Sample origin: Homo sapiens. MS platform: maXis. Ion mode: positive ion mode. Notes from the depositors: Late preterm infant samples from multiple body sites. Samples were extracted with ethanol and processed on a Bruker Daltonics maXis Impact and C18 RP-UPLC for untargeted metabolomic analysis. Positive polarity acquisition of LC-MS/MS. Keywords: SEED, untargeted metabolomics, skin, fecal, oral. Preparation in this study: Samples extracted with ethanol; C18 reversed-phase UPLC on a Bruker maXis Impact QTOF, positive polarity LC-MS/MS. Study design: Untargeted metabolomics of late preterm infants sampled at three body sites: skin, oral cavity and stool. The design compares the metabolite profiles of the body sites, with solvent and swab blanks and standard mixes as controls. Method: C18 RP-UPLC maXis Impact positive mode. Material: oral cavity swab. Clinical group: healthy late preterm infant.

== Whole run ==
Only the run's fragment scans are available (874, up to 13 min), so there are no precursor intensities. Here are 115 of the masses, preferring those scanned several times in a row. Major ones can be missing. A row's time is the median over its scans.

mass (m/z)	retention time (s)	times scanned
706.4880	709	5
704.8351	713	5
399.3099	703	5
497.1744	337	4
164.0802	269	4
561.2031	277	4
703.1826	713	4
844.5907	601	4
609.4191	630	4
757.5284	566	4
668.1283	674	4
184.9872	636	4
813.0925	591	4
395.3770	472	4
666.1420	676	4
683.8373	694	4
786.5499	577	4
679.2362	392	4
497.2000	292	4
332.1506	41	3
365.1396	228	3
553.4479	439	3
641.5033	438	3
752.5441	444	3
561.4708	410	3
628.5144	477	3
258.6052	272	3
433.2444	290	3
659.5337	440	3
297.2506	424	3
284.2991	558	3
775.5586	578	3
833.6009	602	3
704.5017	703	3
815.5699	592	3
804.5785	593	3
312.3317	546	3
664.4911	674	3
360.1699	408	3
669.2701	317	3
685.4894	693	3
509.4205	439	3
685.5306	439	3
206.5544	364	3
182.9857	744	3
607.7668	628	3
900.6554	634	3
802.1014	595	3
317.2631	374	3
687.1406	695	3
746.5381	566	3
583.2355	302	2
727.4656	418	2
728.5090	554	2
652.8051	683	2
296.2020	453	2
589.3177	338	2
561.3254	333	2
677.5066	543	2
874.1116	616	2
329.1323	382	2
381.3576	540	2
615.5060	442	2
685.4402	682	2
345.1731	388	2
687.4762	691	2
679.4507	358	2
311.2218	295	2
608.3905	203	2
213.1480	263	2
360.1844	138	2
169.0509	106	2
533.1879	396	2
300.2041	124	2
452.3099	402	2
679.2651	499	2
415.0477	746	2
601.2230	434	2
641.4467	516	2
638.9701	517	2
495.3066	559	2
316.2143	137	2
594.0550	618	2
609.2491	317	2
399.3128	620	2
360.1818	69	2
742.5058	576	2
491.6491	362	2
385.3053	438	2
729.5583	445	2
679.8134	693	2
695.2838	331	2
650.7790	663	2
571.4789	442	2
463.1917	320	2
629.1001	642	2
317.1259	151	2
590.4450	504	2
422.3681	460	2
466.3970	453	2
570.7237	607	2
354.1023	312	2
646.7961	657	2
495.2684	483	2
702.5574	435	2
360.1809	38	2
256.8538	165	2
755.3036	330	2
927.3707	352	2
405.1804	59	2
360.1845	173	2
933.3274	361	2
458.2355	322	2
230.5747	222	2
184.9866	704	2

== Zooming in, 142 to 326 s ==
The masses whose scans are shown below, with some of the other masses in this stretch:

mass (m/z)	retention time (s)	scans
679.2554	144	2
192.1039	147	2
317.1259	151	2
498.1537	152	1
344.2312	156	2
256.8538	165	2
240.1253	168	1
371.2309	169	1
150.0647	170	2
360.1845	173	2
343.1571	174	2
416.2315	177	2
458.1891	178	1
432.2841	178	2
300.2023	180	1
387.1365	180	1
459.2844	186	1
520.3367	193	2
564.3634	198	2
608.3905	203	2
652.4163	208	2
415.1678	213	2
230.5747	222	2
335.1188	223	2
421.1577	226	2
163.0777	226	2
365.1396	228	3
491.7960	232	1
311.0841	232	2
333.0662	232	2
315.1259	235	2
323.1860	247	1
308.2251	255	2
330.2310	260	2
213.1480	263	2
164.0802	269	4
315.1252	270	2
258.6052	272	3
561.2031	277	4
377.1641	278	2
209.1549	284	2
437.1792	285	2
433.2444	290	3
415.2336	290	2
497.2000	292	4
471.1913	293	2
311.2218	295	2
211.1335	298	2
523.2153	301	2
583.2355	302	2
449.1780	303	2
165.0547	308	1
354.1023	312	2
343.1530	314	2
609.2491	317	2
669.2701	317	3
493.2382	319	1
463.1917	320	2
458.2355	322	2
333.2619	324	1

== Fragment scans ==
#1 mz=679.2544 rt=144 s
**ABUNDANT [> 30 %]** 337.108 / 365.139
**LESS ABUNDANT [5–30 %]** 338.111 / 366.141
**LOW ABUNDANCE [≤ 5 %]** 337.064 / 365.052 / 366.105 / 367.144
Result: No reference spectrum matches. Candidate ion formulas, none certain: C33H43O15+ 0.09.

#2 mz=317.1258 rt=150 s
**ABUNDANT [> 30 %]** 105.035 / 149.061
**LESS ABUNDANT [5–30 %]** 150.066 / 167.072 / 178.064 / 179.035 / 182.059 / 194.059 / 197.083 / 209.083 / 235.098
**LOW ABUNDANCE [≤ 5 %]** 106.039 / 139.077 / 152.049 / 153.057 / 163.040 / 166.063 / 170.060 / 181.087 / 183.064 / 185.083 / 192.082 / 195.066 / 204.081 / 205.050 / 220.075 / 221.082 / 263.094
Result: [M+H]+ of C18H18O5, probably Diethylene glycol dibenzoate, O=C(OCCOCCOC(=O)c1ccccc1)c1ccccc1. What was isolated is the M+2 isotope of that ion.

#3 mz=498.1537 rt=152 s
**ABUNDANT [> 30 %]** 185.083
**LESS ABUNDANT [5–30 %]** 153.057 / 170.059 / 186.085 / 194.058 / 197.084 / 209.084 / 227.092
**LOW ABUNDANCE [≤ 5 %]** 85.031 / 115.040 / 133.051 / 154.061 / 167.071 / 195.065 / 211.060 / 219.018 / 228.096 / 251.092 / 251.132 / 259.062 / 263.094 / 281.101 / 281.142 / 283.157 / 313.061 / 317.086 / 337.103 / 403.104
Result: Tentative composition C19H29N3NaO9S+. This ion alone may not settle the call.
Peak assignments:
  m/z 115.040 C5H7O3+
  m/z 133.051 C5H9O4+
  m/z 167.071 C9H11O3+
  m/z 185.083 C9H13O4+

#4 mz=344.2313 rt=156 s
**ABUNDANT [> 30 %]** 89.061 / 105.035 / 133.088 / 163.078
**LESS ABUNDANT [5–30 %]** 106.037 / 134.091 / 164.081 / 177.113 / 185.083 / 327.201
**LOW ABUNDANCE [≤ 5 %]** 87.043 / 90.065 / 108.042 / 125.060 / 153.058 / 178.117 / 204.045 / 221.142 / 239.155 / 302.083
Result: [M+NH4]+ of C14H30O8, probably heptaethylene glycol, OCCOCCOCCOCCOCCOCCOCCO. Class: Organooxygen compounds.
Ranked candidates for C14H30O8 [M+NH4]+:
  heptaethylene glycol, OCCOCCOCCOCCOCCOCCOCCO 0.88
  none of these 0.12
Peak assignments:
  m/z 89.061 C4H9O2+ from *CCOCCO
  m/z 105.035 C7H5O+
  m/z 133.088 C6H13O3+ from *CCOCCOCCO
  m/z 163.078 C10H11O2+
  m/z 177.113 C8H17O4+ from *CCOCCOCCOCCO
  m/z 185.083 C9H13O4+
  m/z 327.201 C14H31O8+ loss of NH3

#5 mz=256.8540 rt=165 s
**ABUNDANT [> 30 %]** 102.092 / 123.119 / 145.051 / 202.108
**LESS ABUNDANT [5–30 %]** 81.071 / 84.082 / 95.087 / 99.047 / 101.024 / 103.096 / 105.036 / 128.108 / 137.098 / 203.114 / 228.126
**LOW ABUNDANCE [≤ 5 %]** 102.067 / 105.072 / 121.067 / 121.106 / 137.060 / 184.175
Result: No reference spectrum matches. No confident formula.

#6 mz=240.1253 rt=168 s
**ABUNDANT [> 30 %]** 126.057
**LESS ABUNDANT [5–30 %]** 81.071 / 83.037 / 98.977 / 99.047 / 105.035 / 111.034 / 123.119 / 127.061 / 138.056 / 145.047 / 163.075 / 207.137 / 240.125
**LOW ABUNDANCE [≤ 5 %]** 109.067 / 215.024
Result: C12H18NO4+; most likely C12H17NO4 as [M+H]+. No structure assigned.
Peak assignments:
  m/z 81.071 C6H9+
  m/z 99.047 C5H7O2+
  m/z 105.035 C7H5O+
  m/z 109.067 C7H9O+
  m/z 123.119 C9H15+
  m/z 126.057 C6H8NO2+
  m/z 138.056 C7H8NO2+
  m/z 163.075 C10H11O2+ loss of C2H7NO2
  m/z 240.125 C12H18NO4+ (precursor)

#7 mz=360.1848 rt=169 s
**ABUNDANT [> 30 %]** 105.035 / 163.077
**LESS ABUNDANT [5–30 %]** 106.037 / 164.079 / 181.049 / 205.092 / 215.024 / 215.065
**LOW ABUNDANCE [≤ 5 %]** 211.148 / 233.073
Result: Tentatively Di(propylene glycol) dibenzoate, CC(COCC(C)OC(=O)c1ccccc1)OC(=O)c1ccccc1 (C20H22O5, [M+NH4]+). Class: Benzene and substituted derivatives.
Ranked candidates for C20H22O5 [M+NH4]+:
  Di(propylene glycol) dibenzoate, CC(COCC(C)OC(=O)c1ccccc1)OC(=O)c1ccccc1 0.62
  2-(2-benzoyloxypropoxy)propyl benzoate, CC(COC(=O)c1ccccc1)OCC(C)OC(=O)c1ccccc1 0.14
  2-(1-benzoyloxypropan-2-yloxy)propyl benzoate, CC(COC(=O)c1ccccc1)OC(C)COC(=O)c1ccccc1 0.06
  3-(3-benzoyloxypropoxy)propyl benzoate, O=C(OCCCOCCCOC(=O)c1ccccc1)c1ccccc1 0.04
  none of these 0.14
Peak assignments:
  m/z 105.035 C7H5O+
  m/z 163.077 C10H11O2+
  m/z 181.049 C9H9O4+
  m/z 211.148 C16H19+

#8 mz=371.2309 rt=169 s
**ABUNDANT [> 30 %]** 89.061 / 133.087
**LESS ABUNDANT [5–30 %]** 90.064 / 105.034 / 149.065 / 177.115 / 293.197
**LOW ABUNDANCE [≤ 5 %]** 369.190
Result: [M+H]+ of C16H34O9, probably Octaethylene glycol, OCCOCCOCCOCCOCCOCCOCCOCCO. Class: Organooxygen compounds.
Ranked candidates for C16H34O9 [M+H]+:
  Octaethylene glycol, OCCOCCOCCOCCOCCOCCOCCOCCO 0.90
  none of these 0.10
Peak assignments:
  m/z 89.061 C4H9O2+ from *CCOCCO
  m/z 105.034 C7H5O+
  m/z 133.087 C6H13O3+ from *CCOCCOCCO
  m/z 177.115 C8H17O4+ from *CCOCCOCCOCCO
  m/z 293.197 C14H29O6+ loss of C2H6O3

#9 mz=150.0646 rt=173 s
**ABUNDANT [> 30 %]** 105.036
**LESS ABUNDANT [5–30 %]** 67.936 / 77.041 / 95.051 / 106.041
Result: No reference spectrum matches. Candidate ion formulas, none certain: C7H8N3O+ 0.33.

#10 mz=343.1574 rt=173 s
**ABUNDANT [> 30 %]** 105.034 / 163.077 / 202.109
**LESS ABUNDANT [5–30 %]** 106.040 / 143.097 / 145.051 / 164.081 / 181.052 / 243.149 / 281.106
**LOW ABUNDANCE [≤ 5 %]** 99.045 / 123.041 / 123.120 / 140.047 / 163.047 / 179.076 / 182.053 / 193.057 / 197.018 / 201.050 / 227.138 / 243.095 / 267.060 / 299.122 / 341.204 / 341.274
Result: [M+H]+ of C20H22O5; a weak lead is Di(propylene glycol) dibenzoate, CC(COCC(C)OC(=O)c1ccccc1)OC(=O)c1ccccc1 or something close to it. A better scan would help confirm this.
Ranked candidates for C20H22O5 [M+H]+:
  Di(propylene glycol) dibenzoate, CC(COCC(C)OC(=O)c1ccccc1)OC(=O)c1ccccc1 0.28
  2-(2-benzoyloxypropoxy)propyl benzoate, CC(COC(=O)c1ccccc1)OCC(C)OC(=O)c1ccccc1 0.17
  3-(3-benzoyloxypropoxy)propyl benzoate, O=C(OCCCOCCCOC(=O)c1ccccc1)c1ccccc1 0.09
  none of these 0.46
Peak assignments:
  m/z 105.034 C7H5O+
  m/z 145.051 C6H9O4+
  m/z 163.077 C10H11O2+
  m/z 181.052 C9H9O4+

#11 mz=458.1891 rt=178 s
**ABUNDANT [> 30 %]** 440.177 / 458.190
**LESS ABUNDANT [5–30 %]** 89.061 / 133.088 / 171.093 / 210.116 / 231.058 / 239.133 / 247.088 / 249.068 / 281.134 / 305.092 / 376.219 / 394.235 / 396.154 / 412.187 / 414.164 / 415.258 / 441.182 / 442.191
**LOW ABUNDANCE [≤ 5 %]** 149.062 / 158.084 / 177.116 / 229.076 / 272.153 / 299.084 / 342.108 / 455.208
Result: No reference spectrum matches. Candidate ion formulas, none certain: C21H34NO6P2+ 0.09. Mass differences fit CH2O2 to 412.187. Small ions: 89.061 C4H9O2+.

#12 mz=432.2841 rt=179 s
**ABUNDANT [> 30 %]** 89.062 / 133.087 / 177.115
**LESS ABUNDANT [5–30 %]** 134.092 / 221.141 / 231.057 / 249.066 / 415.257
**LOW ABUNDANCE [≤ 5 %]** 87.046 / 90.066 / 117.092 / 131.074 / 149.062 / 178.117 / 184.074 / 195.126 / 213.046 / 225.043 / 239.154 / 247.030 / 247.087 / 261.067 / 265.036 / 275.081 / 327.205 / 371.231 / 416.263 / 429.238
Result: [M+NH4]+ of C18H38O10, probably Nonaethylene glycol, OCCOCCOCCOCCOCCOCCOCCOCCOCCO. Class: Organooxygen compounds.
Ranked candidates for C18H38O10 [M+NH4]+:
  Nonaethylene glycol, OCCOCCOCCOCCOCCOCCOCCOCCOCCO 0.86
  none of these 0.14
Peak assignments:
  m/z 87.046 C4H7O2+
  m/z 89.062 C4H9O2+ from *CCOCCO
  m/z 133.087 C6H13O3+ from *CCOCCOCCO
  m/z 177.115 C8H17O4+ from *CCOCCOCCOCCO
  m/z 221.141 C10H21O5+ from *CCOCCOCCOCCOCCO
  m/z 415.257 C18H39O10+ loss of NH3

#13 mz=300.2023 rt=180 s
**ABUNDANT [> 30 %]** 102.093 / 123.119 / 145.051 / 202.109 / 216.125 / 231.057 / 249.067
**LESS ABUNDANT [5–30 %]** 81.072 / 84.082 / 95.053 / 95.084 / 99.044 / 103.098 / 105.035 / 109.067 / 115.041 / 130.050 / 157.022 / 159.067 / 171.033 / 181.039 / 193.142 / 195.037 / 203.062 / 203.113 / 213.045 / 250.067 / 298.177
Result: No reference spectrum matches. No confident formula. Small ions: 123.119 C9H15+, 84.082 C5H10N+, 81.072 C6H9+. Often a marker: 84.082 (lysine or pipecolate immonium); isomers are possible.

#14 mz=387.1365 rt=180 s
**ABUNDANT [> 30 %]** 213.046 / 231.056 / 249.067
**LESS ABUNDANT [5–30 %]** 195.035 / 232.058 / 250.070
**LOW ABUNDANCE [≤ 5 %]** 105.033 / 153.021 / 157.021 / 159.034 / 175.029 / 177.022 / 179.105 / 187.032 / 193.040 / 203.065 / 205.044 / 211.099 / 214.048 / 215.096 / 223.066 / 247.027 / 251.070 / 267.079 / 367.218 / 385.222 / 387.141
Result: Reads as metal adduct ion.

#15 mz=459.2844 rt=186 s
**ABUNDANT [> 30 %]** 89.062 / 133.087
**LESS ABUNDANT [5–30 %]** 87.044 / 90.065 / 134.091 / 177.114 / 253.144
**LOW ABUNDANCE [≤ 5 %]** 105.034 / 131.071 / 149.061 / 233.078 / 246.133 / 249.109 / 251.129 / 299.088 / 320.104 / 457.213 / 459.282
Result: [M+H]+ of C20H42O11, probably decaethylene glycol, OCCOCCOCCOCCOCCOCCOCCOCCOCCOCCO.
Ranked candidates for C20H42O11 [M+H]+:
  decaethylene glycol, OCCOCCOCCOCCOCCOCCOCCOCCOCCOCCO 0.89
  none of these 0.11
Peak assignments:
  m/z 87.044 C4H7O2+
  m/z 89.062 C4H9O2+ from *CCOCCO
  m/z 105.034 C7H5O+
  m/z 133.087 C6H13O3+ from *CCOCCOCCO
  m/z 177.114 C8H17O4+ from *CCOCCOCCOCCO
  m/z 459.282 C20H43O11+ (precursor)

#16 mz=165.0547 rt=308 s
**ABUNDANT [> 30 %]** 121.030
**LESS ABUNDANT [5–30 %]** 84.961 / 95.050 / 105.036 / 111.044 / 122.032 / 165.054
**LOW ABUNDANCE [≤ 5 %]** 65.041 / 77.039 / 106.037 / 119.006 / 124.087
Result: Ion formula C9H9O3+; adduct and structure open. A better scan would help confirm this.
Peak assignments:
  m/z 77.039 C6H5+ loss of C3H4O3
  m/z 95.050 C6H7O+ loss of C3H2O2
  m/z 111.044 C6H7O2+ loss of C3H2O
  m/z 121.030 C7H5O2+ loss of C2H4O
  m/z 165.054 C9H9O3+ (precursor)

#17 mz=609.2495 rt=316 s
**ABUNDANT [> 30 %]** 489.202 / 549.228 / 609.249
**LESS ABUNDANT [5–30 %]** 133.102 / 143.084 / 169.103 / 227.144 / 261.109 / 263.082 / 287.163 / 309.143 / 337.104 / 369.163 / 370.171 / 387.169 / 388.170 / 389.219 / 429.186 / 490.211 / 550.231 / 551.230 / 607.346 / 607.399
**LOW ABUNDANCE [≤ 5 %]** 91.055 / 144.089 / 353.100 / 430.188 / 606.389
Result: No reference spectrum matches. No confident formula. Mass differences fit C2H4O2 to 549.228, C6H12O6 to 429.186.

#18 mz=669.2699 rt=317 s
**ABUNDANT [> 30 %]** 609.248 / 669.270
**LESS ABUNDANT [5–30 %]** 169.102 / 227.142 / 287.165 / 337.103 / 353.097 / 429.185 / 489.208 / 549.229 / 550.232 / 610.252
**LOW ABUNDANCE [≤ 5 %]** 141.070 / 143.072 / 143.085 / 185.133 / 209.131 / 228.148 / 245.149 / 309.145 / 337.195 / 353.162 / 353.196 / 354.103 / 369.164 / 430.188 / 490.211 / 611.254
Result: Tentative composition C30H46NaO15+. A better scan would help confirm this.
Peak assignments:
  m/z 227.142 C14H20NaO+
  m/z 489.208 C24H34NaO9+
  m/z 549.229 C24H37O14+

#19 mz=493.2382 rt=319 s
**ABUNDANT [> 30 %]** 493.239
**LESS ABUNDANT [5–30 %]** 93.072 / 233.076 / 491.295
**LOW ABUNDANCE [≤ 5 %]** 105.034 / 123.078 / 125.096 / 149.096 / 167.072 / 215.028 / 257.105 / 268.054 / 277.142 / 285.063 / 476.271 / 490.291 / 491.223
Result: Tentative composition C24H38NaO9+. A better scan would help confirm this.

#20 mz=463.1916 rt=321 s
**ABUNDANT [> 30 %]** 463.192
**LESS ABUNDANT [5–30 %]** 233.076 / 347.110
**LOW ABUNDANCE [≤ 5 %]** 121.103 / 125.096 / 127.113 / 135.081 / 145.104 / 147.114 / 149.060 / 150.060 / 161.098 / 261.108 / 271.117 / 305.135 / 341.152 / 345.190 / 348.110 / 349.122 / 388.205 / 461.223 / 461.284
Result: C22H32NaO9+; most likely C22H32O9 as [M+Na]+. No structure assigned. A better scan would help confirm this.
Peak assignments:
  m/z 121.103 C9H13+
  m/z 145.104 C11H13+
  m/z 161.098 C11H13O+
  m/z 347.110 C16H20NaO7+

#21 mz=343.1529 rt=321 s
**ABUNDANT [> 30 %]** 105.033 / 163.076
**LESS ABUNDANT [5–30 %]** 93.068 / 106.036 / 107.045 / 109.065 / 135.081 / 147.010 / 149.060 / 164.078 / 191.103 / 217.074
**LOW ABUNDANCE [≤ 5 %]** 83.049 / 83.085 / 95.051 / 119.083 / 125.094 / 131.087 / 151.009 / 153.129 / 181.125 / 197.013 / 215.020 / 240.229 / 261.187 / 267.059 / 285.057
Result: Likely Di(propylene glycol) dibenzoate, CC(COCC(C)OC(=O)c1ccccc1)OC(=O)c1ccccc1 or a close isomer (C20H22O5, [M+H]+). Class: Benzene and substituted derivatives.
Ranked candidates for C20H22O5 [M+H]+:
  Di(propylene glycol) dibenzoate, CC(COCC(C)OC(=O)c1ccccc1)OC(=O)c1ccccc1 0.29
  2-(2-benzoyloxypropoxy)propyl benzoate, CC(COC(=O)c1ccccc1)OCC(C)OC(=O)c1ccccc1 0.15
  3-(3-benzoyloxypropoxy)propyl benzoate, O=C(OCCCOCCCOC(=O)c1ccccc1)c1ccccc1 0.11
  2-(1-benzoyloxypropan-2-yloxy)propyl benzoate, CC(COC(=O)c1ccccc1)OC(C)COC(=O)c1ccccc1 0.06
  none of these 0.39
Peak assignments:
  m/z 105.033 C7H5O+
  m/z 109.065 C7H9O+
  m/z 131.087 C10H11+
  m/z 135.081 C9H11O+
  m/z 149.060 C9H9O2+
  m/z 153.129 C10H17O+
  m/z 163.076 C10H11O2+

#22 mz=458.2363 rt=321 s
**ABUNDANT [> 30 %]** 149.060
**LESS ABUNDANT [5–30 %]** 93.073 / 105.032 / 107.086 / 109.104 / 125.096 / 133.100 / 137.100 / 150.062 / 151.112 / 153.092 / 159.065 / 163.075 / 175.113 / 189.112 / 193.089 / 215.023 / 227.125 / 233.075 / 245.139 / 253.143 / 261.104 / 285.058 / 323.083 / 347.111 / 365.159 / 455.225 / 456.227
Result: Appears at about the same time as scan 20, and the two masses fit one molecule, C22H32O9, as [M+Na]+ there and [M+NH4]+ here. That would make the ion C22H36NO9+.
Peak assignments:
  m/z 107.086 C8H11+
  m/z 109.104 C8H13+
  m/z 125.096 C8H13O+
  m/z 149.060 C9H9O2+
  m/z 151.112 C10H15O+
  m/z 153.092 C9H13O2+
  m/z 159.065 C7H11O4+
  m/z 175.113 C12H15O+
  m/z 189.112 C9H17O4+
  m/z 193.089 C11H13O3+
  m/z 245.139 C12H21O5+
  m/z 253.143 C14H21O4+
  m/z 365.159 C19H25O7+

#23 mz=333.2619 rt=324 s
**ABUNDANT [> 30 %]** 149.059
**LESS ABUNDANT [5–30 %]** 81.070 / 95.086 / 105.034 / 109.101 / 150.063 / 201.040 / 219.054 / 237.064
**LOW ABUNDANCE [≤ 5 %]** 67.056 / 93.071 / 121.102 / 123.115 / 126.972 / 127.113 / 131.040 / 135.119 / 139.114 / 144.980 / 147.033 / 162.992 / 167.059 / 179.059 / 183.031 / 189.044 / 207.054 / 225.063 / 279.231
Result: Ion formula C18H37O5+; adduct and structure open. A better scan would help confirm this.

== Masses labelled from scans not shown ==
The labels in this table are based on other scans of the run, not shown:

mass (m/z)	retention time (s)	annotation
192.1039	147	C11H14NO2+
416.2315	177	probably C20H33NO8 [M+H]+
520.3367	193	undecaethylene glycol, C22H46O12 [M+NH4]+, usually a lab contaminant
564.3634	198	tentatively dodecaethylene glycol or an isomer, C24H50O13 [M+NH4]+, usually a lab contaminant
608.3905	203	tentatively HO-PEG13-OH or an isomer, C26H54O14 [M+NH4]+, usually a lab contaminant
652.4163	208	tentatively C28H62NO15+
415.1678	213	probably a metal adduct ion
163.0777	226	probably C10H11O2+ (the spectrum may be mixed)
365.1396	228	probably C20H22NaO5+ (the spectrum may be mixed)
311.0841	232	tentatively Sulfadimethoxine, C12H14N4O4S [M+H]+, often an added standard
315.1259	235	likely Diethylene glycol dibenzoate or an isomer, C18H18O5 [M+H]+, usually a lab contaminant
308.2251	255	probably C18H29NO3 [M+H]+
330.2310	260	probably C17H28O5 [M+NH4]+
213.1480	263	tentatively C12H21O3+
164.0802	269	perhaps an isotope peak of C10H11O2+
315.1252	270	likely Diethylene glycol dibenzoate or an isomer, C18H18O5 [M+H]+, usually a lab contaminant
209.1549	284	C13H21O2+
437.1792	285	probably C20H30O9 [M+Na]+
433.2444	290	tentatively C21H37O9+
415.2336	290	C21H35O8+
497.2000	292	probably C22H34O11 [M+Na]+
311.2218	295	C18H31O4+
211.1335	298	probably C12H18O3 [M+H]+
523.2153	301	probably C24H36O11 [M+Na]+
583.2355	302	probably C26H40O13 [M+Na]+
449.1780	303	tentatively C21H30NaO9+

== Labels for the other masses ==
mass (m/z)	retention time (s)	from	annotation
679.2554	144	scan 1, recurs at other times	no label (perhaps background, or a peak's tail)
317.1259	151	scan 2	perhaps an isotope peak of C18H19O5+
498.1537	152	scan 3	tentatively C19H29N3NaO9S+
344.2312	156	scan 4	likely heptaethylene glycol, C14H30O8 [M+NH4]+, usually a lab contaminant
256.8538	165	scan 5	no label
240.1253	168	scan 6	probably C12H17NO4 [M+H]+
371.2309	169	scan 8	likely Octaethylene glycol, C16H34O9 [M+H]+, usually a lab contaminant
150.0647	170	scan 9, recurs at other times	no label (perhaps background, or a peak's tail)
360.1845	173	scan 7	tentatively Di(propylene glycol) dibenzoate, C20H22O5 [M+NH4]+, usually a lab contaminant
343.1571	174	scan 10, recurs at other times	tentatively Di(propylene glycol) dibenzoate or an isomer, C20H22O5 [M+H]+, usually a lab contaminant (perhaps background, or a peak's tail)
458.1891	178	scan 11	no label
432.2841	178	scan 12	likely Nonaethylene glycol, C18H38O10 [M+NH4]+, usually a lab contaminant
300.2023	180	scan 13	no label
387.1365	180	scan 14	probably a metal adduct ion
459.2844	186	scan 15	likely decaethylene glycol, C20H42O11 [M+H]+, usually a lab contaminant
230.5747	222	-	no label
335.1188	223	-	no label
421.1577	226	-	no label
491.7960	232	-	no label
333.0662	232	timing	probably [M+Na]+ of the molecule that gives 311.0841 (tentatively Sulfadimethoxine), often an added standard
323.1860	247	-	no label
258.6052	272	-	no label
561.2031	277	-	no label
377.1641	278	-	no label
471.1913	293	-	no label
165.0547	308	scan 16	probably C9H9O3+
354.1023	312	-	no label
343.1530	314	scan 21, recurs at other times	likely Di(propylene glycol) dibenzoate or an isomer, C20H22O5 [M+H]+, usually a lab contaminant (perhaps background, or a peak's tail)
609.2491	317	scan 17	no label
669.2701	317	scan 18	tentatively C30H46NaO15+
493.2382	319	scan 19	tentatively C24H38NaO9+
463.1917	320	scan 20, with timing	probably [M+Na]+ of the molecule that gives 458.2355 (C22H32O9)
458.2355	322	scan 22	probably C22H32O9 [M+NH4]+
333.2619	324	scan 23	probably C18H37O5+

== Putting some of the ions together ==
- At 232 s, 2 masses probably come from one molecule, tentatively Sulfadimethoxine (C12H14N4O4S), often an added standard: 311.0841 [M+H]+ and 333.0662 [M+Na]+.
- At 322 s, 2 masses probably come from one molecule, C22H32O9: 458.2355 [M+NH4]+ and 463.1917 [M+Na]+.